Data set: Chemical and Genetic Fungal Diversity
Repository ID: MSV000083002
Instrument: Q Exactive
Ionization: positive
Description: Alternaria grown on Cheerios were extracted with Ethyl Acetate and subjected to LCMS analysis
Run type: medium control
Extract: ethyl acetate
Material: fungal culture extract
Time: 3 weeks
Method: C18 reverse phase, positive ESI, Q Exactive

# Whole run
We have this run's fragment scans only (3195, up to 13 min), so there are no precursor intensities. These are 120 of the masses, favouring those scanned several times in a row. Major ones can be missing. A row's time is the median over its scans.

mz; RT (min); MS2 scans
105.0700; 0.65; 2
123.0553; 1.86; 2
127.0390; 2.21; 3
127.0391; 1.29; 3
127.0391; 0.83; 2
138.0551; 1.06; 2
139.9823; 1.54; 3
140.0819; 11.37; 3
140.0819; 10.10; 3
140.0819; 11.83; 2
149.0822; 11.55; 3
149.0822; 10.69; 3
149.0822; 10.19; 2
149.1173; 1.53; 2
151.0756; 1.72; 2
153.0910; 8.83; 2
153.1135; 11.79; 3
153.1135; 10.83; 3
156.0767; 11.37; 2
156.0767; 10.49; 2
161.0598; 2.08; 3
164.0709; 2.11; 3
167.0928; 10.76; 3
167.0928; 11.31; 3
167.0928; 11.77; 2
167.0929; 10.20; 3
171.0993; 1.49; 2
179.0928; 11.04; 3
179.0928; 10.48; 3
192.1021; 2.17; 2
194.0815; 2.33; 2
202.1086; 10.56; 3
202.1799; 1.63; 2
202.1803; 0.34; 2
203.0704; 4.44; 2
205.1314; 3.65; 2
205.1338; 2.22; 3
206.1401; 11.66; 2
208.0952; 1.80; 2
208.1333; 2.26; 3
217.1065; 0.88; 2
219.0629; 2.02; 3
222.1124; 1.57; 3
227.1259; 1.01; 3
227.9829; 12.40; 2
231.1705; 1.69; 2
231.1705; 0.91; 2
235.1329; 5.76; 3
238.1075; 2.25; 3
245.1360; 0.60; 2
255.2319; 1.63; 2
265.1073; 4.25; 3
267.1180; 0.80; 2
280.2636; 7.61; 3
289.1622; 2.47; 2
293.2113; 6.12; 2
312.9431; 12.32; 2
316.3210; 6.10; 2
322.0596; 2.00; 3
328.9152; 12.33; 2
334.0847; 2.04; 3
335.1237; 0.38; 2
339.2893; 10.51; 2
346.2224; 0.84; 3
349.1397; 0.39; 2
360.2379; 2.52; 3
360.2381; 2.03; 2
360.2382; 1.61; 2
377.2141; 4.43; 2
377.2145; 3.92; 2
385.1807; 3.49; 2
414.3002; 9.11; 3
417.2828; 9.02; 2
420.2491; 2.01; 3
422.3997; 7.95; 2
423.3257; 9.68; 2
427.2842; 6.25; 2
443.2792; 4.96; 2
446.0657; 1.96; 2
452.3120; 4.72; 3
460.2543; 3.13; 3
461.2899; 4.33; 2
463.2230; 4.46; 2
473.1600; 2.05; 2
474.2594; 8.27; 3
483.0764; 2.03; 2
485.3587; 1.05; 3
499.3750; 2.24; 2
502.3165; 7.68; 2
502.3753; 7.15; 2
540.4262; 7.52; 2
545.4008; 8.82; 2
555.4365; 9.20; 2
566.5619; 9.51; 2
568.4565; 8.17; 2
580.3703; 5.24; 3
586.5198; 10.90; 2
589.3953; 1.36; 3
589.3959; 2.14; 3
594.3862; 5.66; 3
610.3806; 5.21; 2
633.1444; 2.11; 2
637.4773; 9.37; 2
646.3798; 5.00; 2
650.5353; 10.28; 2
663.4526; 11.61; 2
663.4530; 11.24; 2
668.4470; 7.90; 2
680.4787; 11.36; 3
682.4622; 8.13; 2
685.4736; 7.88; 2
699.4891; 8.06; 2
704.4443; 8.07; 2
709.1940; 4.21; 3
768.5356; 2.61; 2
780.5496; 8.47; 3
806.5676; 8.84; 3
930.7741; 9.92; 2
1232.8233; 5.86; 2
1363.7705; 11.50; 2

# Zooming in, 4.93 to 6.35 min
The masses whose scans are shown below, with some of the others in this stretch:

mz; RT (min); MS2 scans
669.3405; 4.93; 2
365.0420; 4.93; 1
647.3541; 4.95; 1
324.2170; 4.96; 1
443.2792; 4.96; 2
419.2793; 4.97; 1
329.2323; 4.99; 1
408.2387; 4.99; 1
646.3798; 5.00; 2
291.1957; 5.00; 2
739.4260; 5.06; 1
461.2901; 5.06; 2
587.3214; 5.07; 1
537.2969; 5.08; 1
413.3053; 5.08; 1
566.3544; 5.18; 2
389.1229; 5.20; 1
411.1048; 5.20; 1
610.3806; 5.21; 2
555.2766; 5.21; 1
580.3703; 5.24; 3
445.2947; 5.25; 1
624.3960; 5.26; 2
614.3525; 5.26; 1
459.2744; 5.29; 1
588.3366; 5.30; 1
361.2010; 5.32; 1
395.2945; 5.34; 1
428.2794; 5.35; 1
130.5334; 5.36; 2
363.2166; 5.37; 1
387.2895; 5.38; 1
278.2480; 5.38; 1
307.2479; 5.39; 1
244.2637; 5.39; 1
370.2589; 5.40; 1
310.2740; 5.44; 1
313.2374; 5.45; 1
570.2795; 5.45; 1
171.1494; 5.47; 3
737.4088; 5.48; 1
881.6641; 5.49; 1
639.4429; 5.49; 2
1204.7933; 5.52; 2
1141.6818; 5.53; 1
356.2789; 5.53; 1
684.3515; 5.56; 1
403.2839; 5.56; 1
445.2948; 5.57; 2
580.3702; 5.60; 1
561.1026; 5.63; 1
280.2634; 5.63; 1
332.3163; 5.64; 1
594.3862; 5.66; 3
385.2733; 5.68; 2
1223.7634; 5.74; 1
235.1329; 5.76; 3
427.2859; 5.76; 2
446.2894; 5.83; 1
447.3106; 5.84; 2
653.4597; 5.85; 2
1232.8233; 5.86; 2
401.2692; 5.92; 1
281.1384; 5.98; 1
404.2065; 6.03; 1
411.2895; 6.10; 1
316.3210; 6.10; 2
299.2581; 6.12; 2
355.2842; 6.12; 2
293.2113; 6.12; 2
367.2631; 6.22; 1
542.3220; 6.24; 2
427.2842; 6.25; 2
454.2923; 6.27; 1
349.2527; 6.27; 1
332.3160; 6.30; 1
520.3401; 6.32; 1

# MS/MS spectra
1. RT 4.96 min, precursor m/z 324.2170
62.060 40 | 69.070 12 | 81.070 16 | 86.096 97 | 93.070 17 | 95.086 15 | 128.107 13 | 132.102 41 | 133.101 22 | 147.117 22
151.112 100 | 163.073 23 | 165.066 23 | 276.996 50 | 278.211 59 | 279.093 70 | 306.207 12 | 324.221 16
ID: Likely JA-L-Ile, CCC=CCC1C(=O)CCC1CC(=O)NC(C(=O)O)C(C)CC or a close isomer (C18H29NO4, [M+H]+). Confidence 0.84. Likely class: Carboxylic acids and derivatives.
Peaks:
m/z 306.207 C18H28NO3+ (loss of H2O)
m/z 278.211 C17H28NO2+ (loss of CH2O2)
m/z 151.112 C10H15O+
m/z 147.117 C11H15+
m/z 133.101 C10H13+
m/z 132.102 C6H14NO2+
m/z 128.107 C7H14NO+
m/z 95.086 C7H11+
m/z 93.070 C7H9+
m/z 86.096 C5H12N+
m/z 81.070 C6H9+
m/z 69.070 C5H9+
m/z 62.060 C2H8NO+
Possible structures for C18H29NO4 [M+H]+ (probability):
JA-L-Ile, CCC=CCC1C(=O)CCC1CC(=O)NC(C(=O)O)C(C)CC (0.26)
CCC=CCC1C(=O)CCC1CC(=O)NC(CC(C)C)C(=O)O (0.10)
none of these (0.64)

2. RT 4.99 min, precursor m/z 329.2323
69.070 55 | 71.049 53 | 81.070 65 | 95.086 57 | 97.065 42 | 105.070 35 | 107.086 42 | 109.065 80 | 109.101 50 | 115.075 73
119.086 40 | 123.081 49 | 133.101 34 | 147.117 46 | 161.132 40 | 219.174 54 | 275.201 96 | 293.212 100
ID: Tentative composition C18H33O5+. Confidence 0.89.
Peaks:
m/z 293.212 C18H29O3+ (loss of 2 H2O)
m/z 275.201 C18H27O2+ (loss of 3 H2O)
m/z 219.174 C15H23O+
m/z 161.132 C12H17+
m/z 147.117 C11H15+
m/z 133.101 C10H13+
m/z 123.081 C8H11O+
m/z 119.086 C9H11+
m/z 115.075 C6H11O2+
m/z 109.101 C8H13+
m/z 109.065 C7H9O+
m/z 107.086 C8H11+
m/z 105.070 C8H9+
m/z 97.065 C6H9O+
m/z 95.086 C7H11+
m/z 81.070 C6H9+
m/z 71.049 C4H7O+
m/z 69.070 C5H9+

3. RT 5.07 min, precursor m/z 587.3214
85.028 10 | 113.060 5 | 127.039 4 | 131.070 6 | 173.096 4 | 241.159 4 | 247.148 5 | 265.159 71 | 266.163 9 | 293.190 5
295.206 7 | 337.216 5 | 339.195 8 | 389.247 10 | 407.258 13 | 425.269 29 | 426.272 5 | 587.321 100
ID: Ion formula C33H47O9+; adduct and structure open. Confidence 0.98.
Peaks:
m/z 587.321 C33H47O9+ precursor
m/z 425.269 C27H37O4+
m/z 407.258 C27H35O3+
m/z 389.247 C27H33O2+
m/z 339.195 C22H27O3+
m/z 337.216 C23H29O2+
m/z 295.206 C21H27O+
m/z 293.190 C21H25O+
m/z 265.159 C19H21O+
m/z 247.148 C19H19+
m/z 241.159 C17H21O+
m/z 173.096 C12H13O+
m/z 131.070 C6H11O3+
m/z 127.039 C6H7O3+
m/z 113.060 C6H9O2+
m/z 85.028 C4H5O2+

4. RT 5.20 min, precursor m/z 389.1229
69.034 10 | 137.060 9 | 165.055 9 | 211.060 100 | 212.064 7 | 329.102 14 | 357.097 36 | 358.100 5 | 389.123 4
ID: [M+H]+, C20H20O8, c1(=O)c(C(=O)c2c(OC)cc(OC)cc2C(=O)OC)coc(C=CC)c1OC, 3-O-methylfunicone [level 2].
Peaks:
m/z 389.123 C20H21O8+ precursor
m/z 357.097 C19H17O7+ (loss of CH4O)
m/z 329.102 C18H17O6+ (loss of C2H4O2)
m/z 211.060 C10H11O5+
m/z 165.055 C9H9O3+
m/z 137.060 C8H9O2+
m/z 69.034 C4H5O+

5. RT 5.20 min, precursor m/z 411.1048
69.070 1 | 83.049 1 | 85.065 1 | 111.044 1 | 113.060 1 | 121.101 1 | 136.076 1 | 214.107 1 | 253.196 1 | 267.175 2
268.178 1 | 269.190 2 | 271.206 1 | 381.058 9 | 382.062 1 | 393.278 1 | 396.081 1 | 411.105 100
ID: Elutes with scan 4, and the two masses fit one molecule, C20H20O8, as [M+H]+ there and [M+Na]+ here. The ion is then C20H20NaO8+.
Peaks:
m/z 411.105 C20H20NaO8+ precursor
m/z 396.081 C19H17NaO8+•
m/z 381.058 C18H14NaO8+ (loss of C2H6)
m/z 121.101 C9H13+
m/z 113.060 C6H9O2+
m/z 111.044 C6H7O2+
m/z 85.065 C5H9O+
m/z 83.049 C5H7O+
m/z 69.070 C5H9+

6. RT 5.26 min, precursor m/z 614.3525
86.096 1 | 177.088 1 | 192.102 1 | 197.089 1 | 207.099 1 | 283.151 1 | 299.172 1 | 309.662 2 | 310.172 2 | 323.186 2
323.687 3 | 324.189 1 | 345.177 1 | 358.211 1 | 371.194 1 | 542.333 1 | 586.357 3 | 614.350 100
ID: Ion C30H49N5NaO7+, likely [M+Na]+ of C30H49N5O7; structure open. Confidence 0.98.
Peaks:
m/z 614.350 C30H49N5NaO7+ precursor
m/z 586.357 C29H49N5NaO6+ (loss of CO)
m/z 358.211 C18H29N3NaO3+
m/z 310.172 C10H24N5O6+
m/z 207.099 C10H16NaO3+
m/z 192.102 C11H14NO2+
m/z 177.088 C9H14NaO2+
m/z 86.096 C5H12N+
Possible structures for C30H49N5O7 [M+Na]+ (probability):
C=C(C)CC1OC(=O)CCNC(=O)C(C)N(C)C(=O)C(C(C)C)N(C)C(=O)C(C(C)CC)NC(=O)C2CCCN2C1=O (in silico) (0.08)
Destruxin A1, C=CCC1OC(=O)CCNC(=O)C(C)N(C)C(=O)C(C(C)C)N(C)C(=O)C(C(C)CC)NC(=O)C2CCCCN2C1=O (0.06)
Roseotoxin B, C=CCC1OC(=O)CCN=C(O)C(C)N(C)C(=O)C(C(C)C)N(C)C(=O)C(C(C)CC)N=C(O)C2C(C)CCN2C1=O (0.05)
none of these (0.81)

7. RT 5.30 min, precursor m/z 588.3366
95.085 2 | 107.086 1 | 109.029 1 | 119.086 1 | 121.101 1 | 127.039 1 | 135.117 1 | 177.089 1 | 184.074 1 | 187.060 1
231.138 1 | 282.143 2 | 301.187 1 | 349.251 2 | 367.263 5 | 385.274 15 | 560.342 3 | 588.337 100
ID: Ion C28H47N5NaO7+, likely [M+Na]+ of C28H47N5O7; structure open. This ion alone may not settle the call. Confidence 0.93.
Peaks:
m/z 588.337 C28H47N5NaO7+ precursor
m/z 560.342 C27H47N5NaO6+ (loss of CO)
m/z 385.274 C25H37O3+
m/z 367.263 C25H35O2+
m/z 301.187 C13H25N4O4+
m/z 282.143 C11H21N3NaO4+
m/z 231.138 C15H19O2+
m/z 187.060 C8H11O5+
m/z 177.089 C9H14NaO2+
m/z 135.117 C10H15+
m/z 127.039 C6H7O3+
m/z 121.101 C9H13+
m/z 119.086 C9H11+
m/z 109.029 C6H5O2+
m/z 107.086 C8H11+
m/z 95.085 C7H11+

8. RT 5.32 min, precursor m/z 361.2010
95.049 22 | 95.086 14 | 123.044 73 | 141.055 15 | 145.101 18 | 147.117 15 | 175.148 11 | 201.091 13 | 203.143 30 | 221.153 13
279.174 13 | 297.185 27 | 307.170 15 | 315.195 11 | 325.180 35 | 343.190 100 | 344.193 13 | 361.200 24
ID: Ion formula C21H29O5+; adduct and structure open. Confidence 1.00. Likely class: Prenol lipids.
Peaks:
m/z 361.200 C21H29O5+ precursor
m/z 343.190 C21H27O4+ (loss of H2O)
m/z 325.180 C21H25O3+ (loss of 2 H2O)
m/z 315.195 C20H27O3+ (loss of CH2O2)
m/z 307.170 C21H23O2+ (loss of 3 H2O)
m/z 297.185 C20H25O2+ (loss of CH2O2 + H2O)
m/z 279.174 C20H23O+
m/z 221.153 C14H21O2+
m/z 203.143 C14H19O+
m/z 201.091 C13H13O2+
m/z 175.148 C13H19+
m/z 147.117 C11H15+
m/z 145.101 C11H13+
m/z 141.055 C7H9O3+
m/z 123.044 C7H7O2+
m/z 95.086 C7H11+
m/z 95.049 C6H7O+

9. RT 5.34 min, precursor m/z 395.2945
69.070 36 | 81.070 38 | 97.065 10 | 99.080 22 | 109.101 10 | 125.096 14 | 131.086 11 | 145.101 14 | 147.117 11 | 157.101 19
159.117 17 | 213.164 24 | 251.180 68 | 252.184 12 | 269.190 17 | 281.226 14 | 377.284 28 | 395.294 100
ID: Ion formula C27H39O2+; adduct and structure open. Confidence 1.00.
Peaks:
m/z 395.294 C27H39O2+ precursor
m/z 377.284 C27H37O+ (loss of H2O)
m/z 281.226 C21H29+
m/z 269.190 C19H25O+
m/z 251.180 C19H23+
m/z 213.164 C16H21+
m/z 159.117 C12H15+
m/z 157.101 C12H13+
m/z 147.117 C11H15+
m/z 145.101 C11H13+
m/z 131.086 C10H11+
m/z 125.096 C8H13O+
m/z 109.101 C8H13+
m/z 99.080 C6H11O+
m/z 97.065 C6H9O+
m/z 81.070 C6H9+
m/z 69.070 C5H9+

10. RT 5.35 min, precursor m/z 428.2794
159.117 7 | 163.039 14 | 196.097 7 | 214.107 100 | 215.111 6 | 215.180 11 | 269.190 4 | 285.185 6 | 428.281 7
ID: Ion formula C26H38NO4+; adduct and structure open. Confidence 0.93.
Peaks:
m/z 428.281 C26H38NO4+ precursor
m/z 285.185 C19H25O2+
m/z 269.190 C19H25O+
m/z 215.180 C16H23+
m/z 214.107 C10H16NO4+
m/z 196.097 C10H14NO3+
m/z 163.039 C9H7O3+
m/z 159.117 C12H15+

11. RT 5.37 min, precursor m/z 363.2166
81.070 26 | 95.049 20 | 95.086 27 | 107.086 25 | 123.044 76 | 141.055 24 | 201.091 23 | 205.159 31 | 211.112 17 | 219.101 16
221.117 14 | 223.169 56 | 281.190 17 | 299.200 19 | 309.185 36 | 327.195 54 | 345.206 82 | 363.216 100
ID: Ion formula C21H31O5+; adduct and structure open. Confidence 1.00.
Peaks:
m/z 363.216 C21H31O5+ precursor
m/z 345.206 C21H29O4+ (loss of H2O)
m/z 327.195 C21H27O3+ (loss of 2 H2O)
m/z 309.185 C21H25O2+ (loss of 3 H2O)
m/z 299.200 C20H27O2+ (loss of CH2O2 + H2O)
m/z 281.190 C20H25O+
m/z 223.169 C14H23O2+
m/z 221.117 C13H17O3+
m/z 219.101 C13H15O3+
m/z 205.159 C14H21O+
m/z 201.091 C13H13O2+
m/z 141.055 C7H9O3+
m/z 123.044 C7H7O2+
m/z 107.086 C8H11+
m/z 95.086 C7H11+
m/z 95.049 C6H7O+
m/z 81.070 C6H9+

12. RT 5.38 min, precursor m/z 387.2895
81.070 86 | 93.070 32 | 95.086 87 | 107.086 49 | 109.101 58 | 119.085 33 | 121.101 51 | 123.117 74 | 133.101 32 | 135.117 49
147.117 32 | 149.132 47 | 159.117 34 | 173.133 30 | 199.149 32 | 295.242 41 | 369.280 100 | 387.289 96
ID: Ion formula C25H39O3+; adduct and structure open. Confidence 1.00.
Peaks:
m/z 387.289 C25H39O3+ precursor
m/z 369.280 C25H37O2+ (loss of H2O)
m/z 295.242 C22H31+ (loss of C3H8O3)
m/z 199.149 C15H19+
m/z 173.133 C13H17+
m/z 159.117 C12H15+
m/z 149.132 C11H17+
m/z 147.117 C11H15+
m/z 135.117 C10H15+
m/z 133.101 C10H13+
m/z 123.117 C9H15+
m/z 121.101 C9H13+
m/z 119.085 C9H11+
m/z 109.101 C8H13+
m/z 107.086 C8H11+
m/z 95.086 C7H11+
m/z 93.070 C7H9+
m/z 81.070 C6H9+

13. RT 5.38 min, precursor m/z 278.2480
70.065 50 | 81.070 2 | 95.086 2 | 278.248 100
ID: Ion formula C18H32NO+; adduct and structure open. Confidence 0.99.
Peaks:
m/z 278.248 C18H32NO+ precursor
m/z 95.086 C7H11+
m/z 81.070 C6H9+
m/z 70.065 C4H8N+

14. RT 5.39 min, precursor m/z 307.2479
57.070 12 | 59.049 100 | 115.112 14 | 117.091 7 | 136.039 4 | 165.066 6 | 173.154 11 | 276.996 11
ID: Ion C16H35O5+, likely [M+H]+ of C16H34O5; structure open. Confidence 0.96. Likely class: Organooxygen compounds.
Peaks:
m/z 173.154 C10H21O2+
m/z 117.091 C6H13O2+
m/z 115.112 C7H15O+
m/z 59.049 C3H7O+
m/z 57.070 C4H9+

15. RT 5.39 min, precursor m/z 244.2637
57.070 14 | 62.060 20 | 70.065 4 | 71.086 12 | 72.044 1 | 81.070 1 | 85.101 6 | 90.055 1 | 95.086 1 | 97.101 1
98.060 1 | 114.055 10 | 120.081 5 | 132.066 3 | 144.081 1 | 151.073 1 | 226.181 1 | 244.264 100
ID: Ion C15H34NO+, likely [M+H]+ of C15H33NO; structure open. Confidence 0.94.
Peaks:
m/z 244.264 C15H34NO+ precursor
m/z 97.101 C7H13+
m/z 95.086 C7H11+
m/z 85.101 C6H13+
m/z 81.070 C6H9+
m/z 71.086 C5H11+
m/z 70.065 C4H8N+
m/z 62.060 C2H8NO+
m/z 57.070 C4H9+
Possible structures for C15H33NO [M+H]+ (probability):
2-(tridecan-2-ylamino)ethanol, CCCCCCCCCCCC(C)NCCO (0.15)
none of these (0.85)

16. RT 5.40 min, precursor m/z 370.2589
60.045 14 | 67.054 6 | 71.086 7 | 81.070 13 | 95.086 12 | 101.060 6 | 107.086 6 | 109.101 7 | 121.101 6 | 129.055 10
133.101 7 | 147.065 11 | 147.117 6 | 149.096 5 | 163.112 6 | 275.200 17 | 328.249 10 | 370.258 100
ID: Ion formula C20H36NO5+; adduct and structure open. Confidence 0.99.
Peaks:
m/z 370.258 C20H36NO5+ precursor
m/z 328.249 C18H34NO4+ (loss of C2H2O)
m/z 275.200 C18H27O2+
m/z 163.112 C11H15O+
m/z 149.096 C10H13O+
m/z 147.117 C11H15+
m/z 147.065 C6H11O4+
m/z 133.101 C10H13+
m/z 129.055 C6H9O3+
m/z 121.101 C9H13+
m/z 109.101 C8H13+
m/z 107.086 C8H11+
m/z 101.060 C5H9O2+
m/z 95.086 C7H11+
m/z 81.070 C6H9+
m/z 71.086 C5H11+
m/z 67.054 C5H7+
m/z 60.045 C2H6NO+

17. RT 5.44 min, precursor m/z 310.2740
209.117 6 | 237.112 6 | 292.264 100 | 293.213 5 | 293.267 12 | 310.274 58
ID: Ion formula C19H36NO2+; adduct and structure open. Confidence 1.00.
Peaks:
m/z 310.274 C19H36NO2+ precursor
m/z 292.264 C19H34NO+ (loss of H2O)

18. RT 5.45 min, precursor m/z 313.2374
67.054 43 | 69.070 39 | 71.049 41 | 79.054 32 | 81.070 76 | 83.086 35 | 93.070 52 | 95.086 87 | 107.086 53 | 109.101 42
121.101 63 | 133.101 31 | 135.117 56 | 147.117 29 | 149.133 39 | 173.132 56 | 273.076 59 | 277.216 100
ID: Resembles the [M+H]+ spectrum of FA 18:2;O (m/z 297.2424); the precursor differs by +O. Ion C18H33O4+, neutral C18H32O4. The scaffold is a hypothesis.
Peaks:
m/z 277.216 C18H29O2+ (loss of 2 H2O)
m/z 149.133 C11H17+
m/z 147.117 C11H15+
m/z 135.117 C10H15+
m/z 133.101 C10H13+
m/z 121.101 C9H13+
m/z 109.101 C8H13+
m/z 107.086 C8H11+
m/z 95.086 C7H11+
m/z 93.070 C7H9+
m/z 83.086 C6H11+
m/z 81.070 C6H9+
m/z 79.054 C6H7+
m/z 71.049 C4H7O+
m/z 69.070 C5H9+
m/z 67.054 C5H7+

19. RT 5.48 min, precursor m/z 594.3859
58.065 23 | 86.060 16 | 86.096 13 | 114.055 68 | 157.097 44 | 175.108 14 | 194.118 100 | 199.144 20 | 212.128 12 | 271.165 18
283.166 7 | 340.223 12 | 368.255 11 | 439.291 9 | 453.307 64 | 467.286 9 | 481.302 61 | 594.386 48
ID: Ion formula C30H52N5O7+; adduct and structure open. Confidence 1.00. Likely class: Peptidomimetics.
Peaks:
m/z 594.386 C30H52N5O7+ precursor
m/z 481.302 C24H41N4O6+
m/z 467.286 C23H39N4O6+
m/z 453.307 C23H41N4O5+
m/z 439.291 C22H39N4O5+
m/z 368.255 C19H34N3O4+
m/z 340.223 C17H30N3O4+
m/z 283.166 C14H23N2O4+
m/z 271.165 C13H23N2O4+
m/z 212.128 C11H18NO3+
m/z 199.144 C10H19N2O2+
m/z 194.118 C11H16NO2+
m/z 175.108 C7H15N2O3+
m/z 157.097 C7H13N2O2+
m/z 114.055 C5H8NO2+
m/z 86.096 C5H12N+
m/z 86.060 C4H8NO+
m/z 58.065 C3H8N+

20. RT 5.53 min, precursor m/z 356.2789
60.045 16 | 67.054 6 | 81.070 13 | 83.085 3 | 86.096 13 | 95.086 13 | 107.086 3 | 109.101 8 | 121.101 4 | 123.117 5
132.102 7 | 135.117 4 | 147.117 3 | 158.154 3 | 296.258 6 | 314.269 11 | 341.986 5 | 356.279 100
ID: Ion formula C20H38NO4+; adduct and structure open. Confidence 1.00.
Peaks:
m/z 356.279 C20H38NO4+ precursor
m/z 314.269 C18H36NO3+ (loss of C2H2O)
m/z 296.258 C18H34NO2+ (loss of C2H4O2)
m/z 158.154 C9H20NO+
m/z 147.117 C11H15+
m/z 135.117 C10H15+
m/z 132.102 C6H14NO2+
m/z 123.117 C9H15+
m/z 121.101 C9H13+
m/z 109.101 C8H13+
m/z 107.086 C8H11+
m/z 95.086 C7H11+
m/z 86.096 C5H12N+
m/z 83.085 C6H11+
m/z 81.070 C6H9+
m/z 67.054 C5H7+
m/z 60.045 C2H6NO+

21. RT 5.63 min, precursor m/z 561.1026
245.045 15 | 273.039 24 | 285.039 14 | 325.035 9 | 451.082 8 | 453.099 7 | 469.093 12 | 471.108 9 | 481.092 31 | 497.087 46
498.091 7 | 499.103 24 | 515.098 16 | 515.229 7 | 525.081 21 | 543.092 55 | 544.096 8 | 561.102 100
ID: Ion formula C29H21O12+; adduct and structure open. Confidence 0.99.
Peaks:
m/z 561.102 C29H21O12+ precursor
m/z 543.092 C29H19O11+ (loss of H2O)
m/z 525.081 C29H17O10+ (loss of 2 H2O)
m/z 515.098 C28H19O10+ (loss of CH2O2)
m/z 499.103 C28H19O9+ (loss of CH2O3)
m/z 497.087 C28H17O9+ (loss of CH2O2 + H2O)
m/z 481.092 C28H17O8+ (loss of CH4O4)
m/z 471.108 C27H19O8+ (loss of C2H2O4)
m/z 469.093 C27H17O8+ (loss of C2H4O4)
m/z 451.082 C27H15O7+
m/z 325.035 C17H9O7+
m/z 285.039 C15H9O6+
m/z 273.039 C14H9O6+
m/z 245.045 C13H9O5+

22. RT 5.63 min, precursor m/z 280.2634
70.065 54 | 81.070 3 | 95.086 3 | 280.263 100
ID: Ion formula C18H34NO+; adduct and structure open. Confidence 0.99.
Peaks:
m/z 280.263 C18H34NO+ precursor
m/z 95.086 C7H11+
m/z 81.070 C6H9+
m/z 70.065 C4H8N+

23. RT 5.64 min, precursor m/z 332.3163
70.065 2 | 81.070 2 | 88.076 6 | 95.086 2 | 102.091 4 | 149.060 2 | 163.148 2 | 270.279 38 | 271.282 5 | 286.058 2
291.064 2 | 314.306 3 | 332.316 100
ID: Ion formula C19H42NO3+; adduct and structure open. Confidence 0.97.
Peaks:
m/z 332.316 C19H42NO3+ precursor
m/z 314.306 C19H40NO2+ (loss of H2O)
m/z 270.279 C17H36NO+ (loss of C2H6O2)
m/z 163.148 C12H19+
m/z 95.086 C7H11+
m/z 81.070 C6H9+

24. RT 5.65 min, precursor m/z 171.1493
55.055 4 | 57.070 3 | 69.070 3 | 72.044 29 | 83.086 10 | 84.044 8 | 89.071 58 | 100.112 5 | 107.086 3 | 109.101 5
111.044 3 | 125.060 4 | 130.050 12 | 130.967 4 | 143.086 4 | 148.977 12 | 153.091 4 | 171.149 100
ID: Ion C9H19N2O+, likely [M+H]+ of C9H18N2O; structure open. Confidence 0.92.
Peaks:
m/z 171.149 C9H19N2O+ precursor
m/z 109.101 C8H13+ (loss of CH6N2O)
m/z 107.086 C8H11+
m/z 100.112 C6H14N+ (loss of C3H5NO)
m/z 89.071 C3H9N2O+ (loss of C6H10)
m/z 84.044 C4H6NO+ (loss of C5H13N)
m/z 83.086 C6H11+ (loss of C3H8N2O)
m/z 72.044 C3H6NO+ (loss of C6H13N)
m/z 69.070 C5H9+
m/z 57.070 C4H9+
m/z 55.055 C4H7+
Possible structures for C9H18N2O [M+H]+ (probability):
3-Cyclohexyl-1,1-dimethylurea, CN(C)C(=O)NC1CCCCC1 (0.14)
none of these (0.86)

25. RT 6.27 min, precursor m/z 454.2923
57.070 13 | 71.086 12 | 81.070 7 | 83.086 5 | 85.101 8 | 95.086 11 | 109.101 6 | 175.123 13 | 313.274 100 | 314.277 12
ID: Level 3: LPE 16:0 | C21H44NO7P | [M+H]+.
Peaks:
m/z 313.274 C19H37O3+
m/z 109.101 C8H13+
m/z 95.086 C7H11+
m/z 85.101 C6H13+
m/z 83.086 C6H11+
m/z 81.070 C6H9+
m/z 71.086 C5H11+
m/z 57.070 C4H9+

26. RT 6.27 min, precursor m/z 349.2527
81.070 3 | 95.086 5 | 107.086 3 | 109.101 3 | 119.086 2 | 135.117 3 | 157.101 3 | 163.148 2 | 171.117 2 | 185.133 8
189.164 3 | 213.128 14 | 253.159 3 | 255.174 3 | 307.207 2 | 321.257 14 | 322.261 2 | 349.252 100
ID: Ion formula C25H33O+; adduct and structure open. Confidence 0.93.
Peaks:
m/z 349.252 C25H33O+ precursor
m/z 321.257 C24H33+ (loss of CO)
m/z 307.207 C22H27O+ (loss of C3H6)
m/z 255.174 C18H23O+ (loss of C7H10)
m/z 253.159 C18H21O+ (loss of C7H12)
m/z 213.128 C15H17O+
m/z 189.164 C14H21+
m/z 185.133 C14H17+
m/z 171.117 C13H15+
m/z 163.148 C12H19+
m/z 157.101 C12H13+
m/z 135.117 C10H15+
m/z 119.086 C9H11+
m/z 109.101 C8H13+
m/z 107.086 C8H11+
m/z 95.086 C7H11+
m/z 81.070 C6H9+

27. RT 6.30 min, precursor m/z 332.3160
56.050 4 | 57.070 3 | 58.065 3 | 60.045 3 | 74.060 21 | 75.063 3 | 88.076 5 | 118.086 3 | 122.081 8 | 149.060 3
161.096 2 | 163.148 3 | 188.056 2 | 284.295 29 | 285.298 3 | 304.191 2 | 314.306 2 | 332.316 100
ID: Tentative composition C19H42NO3+. Confidence 0.82.
Peaks:
m/z 332.316 C19H42NO3+ precursor
m/z 314.306 C19H40NO2+ (loss of H2O)
m/z 284.295 C18H38NO+ (loss of CH4O2)
m/z 163.148 C12H19+
m/z 122.081 C4H12NO3+
m/z 118.086 C5H12NO2+
m/z 88.076 C4H10NO+
m/z 74.060 C3H8NO+
m/z 60.045 C2H6NO+
m/z 58.065 C3H8N+
m/z 57.070 C4H9+
m/z 56.050 C3H6N+

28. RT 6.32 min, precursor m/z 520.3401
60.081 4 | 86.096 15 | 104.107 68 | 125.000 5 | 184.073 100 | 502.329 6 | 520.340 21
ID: Level 3: LPC 18:2 | C26H50NO7P | [M+H]+. Double-bond position and branching are not determined.
Peaks:
m/z 520.340 C26H51NO7P+ precursor
m/z 502.329 C26H49NO6P+ (loss of H2O)
m/z 184.073 C5H15NO4P+
m/z 125.000 C2H6O4P+
m/z 104.107 C5H14NO+
m/z 86.096 C5H12N+
m/z 60.081 C3H10N+

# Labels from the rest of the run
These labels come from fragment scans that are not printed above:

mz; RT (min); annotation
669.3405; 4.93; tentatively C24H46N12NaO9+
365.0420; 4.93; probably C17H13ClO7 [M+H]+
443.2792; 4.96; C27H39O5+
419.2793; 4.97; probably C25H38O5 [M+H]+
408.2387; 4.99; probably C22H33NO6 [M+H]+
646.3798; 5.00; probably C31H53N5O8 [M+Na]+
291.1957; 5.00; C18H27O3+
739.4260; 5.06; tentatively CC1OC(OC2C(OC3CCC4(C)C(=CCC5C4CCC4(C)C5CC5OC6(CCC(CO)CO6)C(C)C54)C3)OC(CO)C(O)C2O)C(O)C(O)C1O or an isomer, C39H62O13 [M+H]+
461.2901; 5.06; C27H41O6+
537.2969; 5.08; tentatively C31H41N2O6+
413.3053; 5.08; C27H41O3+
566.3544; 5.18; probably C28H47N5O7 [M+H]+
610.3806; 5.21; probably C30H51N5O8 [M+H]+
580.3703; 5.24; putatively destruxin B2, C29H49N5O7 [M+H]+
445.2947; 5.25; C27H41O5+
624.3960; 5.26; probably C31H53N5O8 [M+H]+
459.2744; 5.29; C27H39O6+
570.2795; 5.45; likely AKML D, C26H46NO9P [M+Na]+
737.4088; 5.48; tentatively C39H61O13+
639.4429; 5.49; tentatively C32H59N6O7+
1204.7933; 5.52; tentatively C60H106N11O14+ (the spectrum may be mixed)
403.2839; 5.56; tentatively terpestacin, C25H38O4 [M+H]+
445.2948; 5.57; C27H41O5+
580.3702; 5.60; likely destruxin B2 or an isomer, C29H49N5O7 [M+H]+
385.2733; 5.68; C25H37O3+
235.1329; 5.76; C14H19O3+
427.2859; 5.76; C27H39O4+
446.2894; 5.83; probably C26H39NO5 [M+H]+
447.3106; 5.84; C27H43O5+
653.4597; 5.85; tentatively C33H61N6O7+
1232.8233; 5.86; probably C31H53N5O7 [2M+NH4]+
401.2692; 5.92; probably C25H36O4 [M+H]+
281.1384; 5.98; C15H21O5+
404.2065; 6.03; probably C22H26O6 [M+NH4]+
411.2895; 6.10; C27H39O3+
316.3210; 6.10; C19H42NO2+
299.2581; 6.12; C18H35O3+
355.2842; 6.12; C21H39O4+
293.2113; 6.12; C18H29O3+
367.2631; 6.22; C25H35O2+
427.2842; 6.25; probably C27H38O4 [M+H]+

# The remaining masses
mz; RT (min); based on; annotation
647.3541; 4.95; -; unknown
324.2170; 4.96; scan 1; likely JA-L-Ile or an isomer, C18H29NO4 [M+H]+
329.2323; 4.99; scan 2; tentatively C18H33O5+
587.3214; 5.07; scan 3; C33H47O9+
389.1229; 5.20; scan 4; putatively 3-O-methylfunicone, C20H20O8 [M+H]+
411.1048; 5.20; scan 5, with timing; probably [M+Na]+ of the molecule that gives 389.1229 (putatively 3-O-methylfunicone)
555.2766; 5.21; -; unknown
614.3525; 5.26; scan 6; probably C30H49N5O7 [M+Na]+
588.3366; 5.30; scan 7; probably C28H47N5O7 [M+Na]+
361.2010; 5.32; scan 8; C21H29O5+
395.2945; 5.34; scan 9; C27H39O2+
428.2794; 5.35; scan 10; C26H38NO4+
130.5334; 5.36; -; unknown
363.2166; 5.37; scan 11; C21H31O5+
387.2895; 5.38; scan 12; C25H39O3+
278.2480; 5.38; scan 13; C18H32NO+
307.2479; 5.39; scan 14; probably C16H34O5 [M+H]+
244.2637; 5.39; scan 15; probably C15H33NO [M+H]+
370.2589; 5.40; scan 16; C20H36NO5+
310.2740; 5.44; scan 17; C19H36NO2+
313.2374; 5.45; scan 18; probably C18H32O4 [M+H]+
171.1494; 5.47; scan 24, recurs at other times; probably C9H18N2O [M+H]+ (perhaps background, or a peak's tail)
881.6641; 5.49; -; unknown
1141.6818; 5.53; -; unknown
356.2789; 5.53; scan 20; C20H38NO4+
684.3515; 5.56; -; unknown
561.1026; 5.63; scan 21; C29H21O12+
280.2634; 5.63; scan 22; C18H34NO+
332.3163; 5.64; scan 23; C19H42NO3+
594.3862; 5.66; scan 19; C30H52N5O7+
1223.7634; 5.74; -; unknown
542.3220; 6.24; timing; probably [M+Na]+ of the molecule that gives 520.3401 (LPC 18:2)
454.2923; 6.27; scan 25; LPE 16:0, C21H44NO7P [M+H]+
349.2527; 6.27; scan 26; C25H33O+
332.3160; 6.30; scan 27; tentatively C19H42NO3+
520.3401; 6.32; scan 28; LPC 18:2, C26H50NO7P [M+H]+

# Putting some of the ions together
- At 5.20 min, 2 masses probably come from one molecule, putatively 3-O-methylfunicone (C20H20O8): 389.1229 [M+H]+ and 411.1048 [M+Na]+.
- At 6.32 min, 2 masses probably come from one molecule, LPC 18:2 (C26H50NO7P): 520.3401 [M+H]+ and 542.3220 [M+Na]+.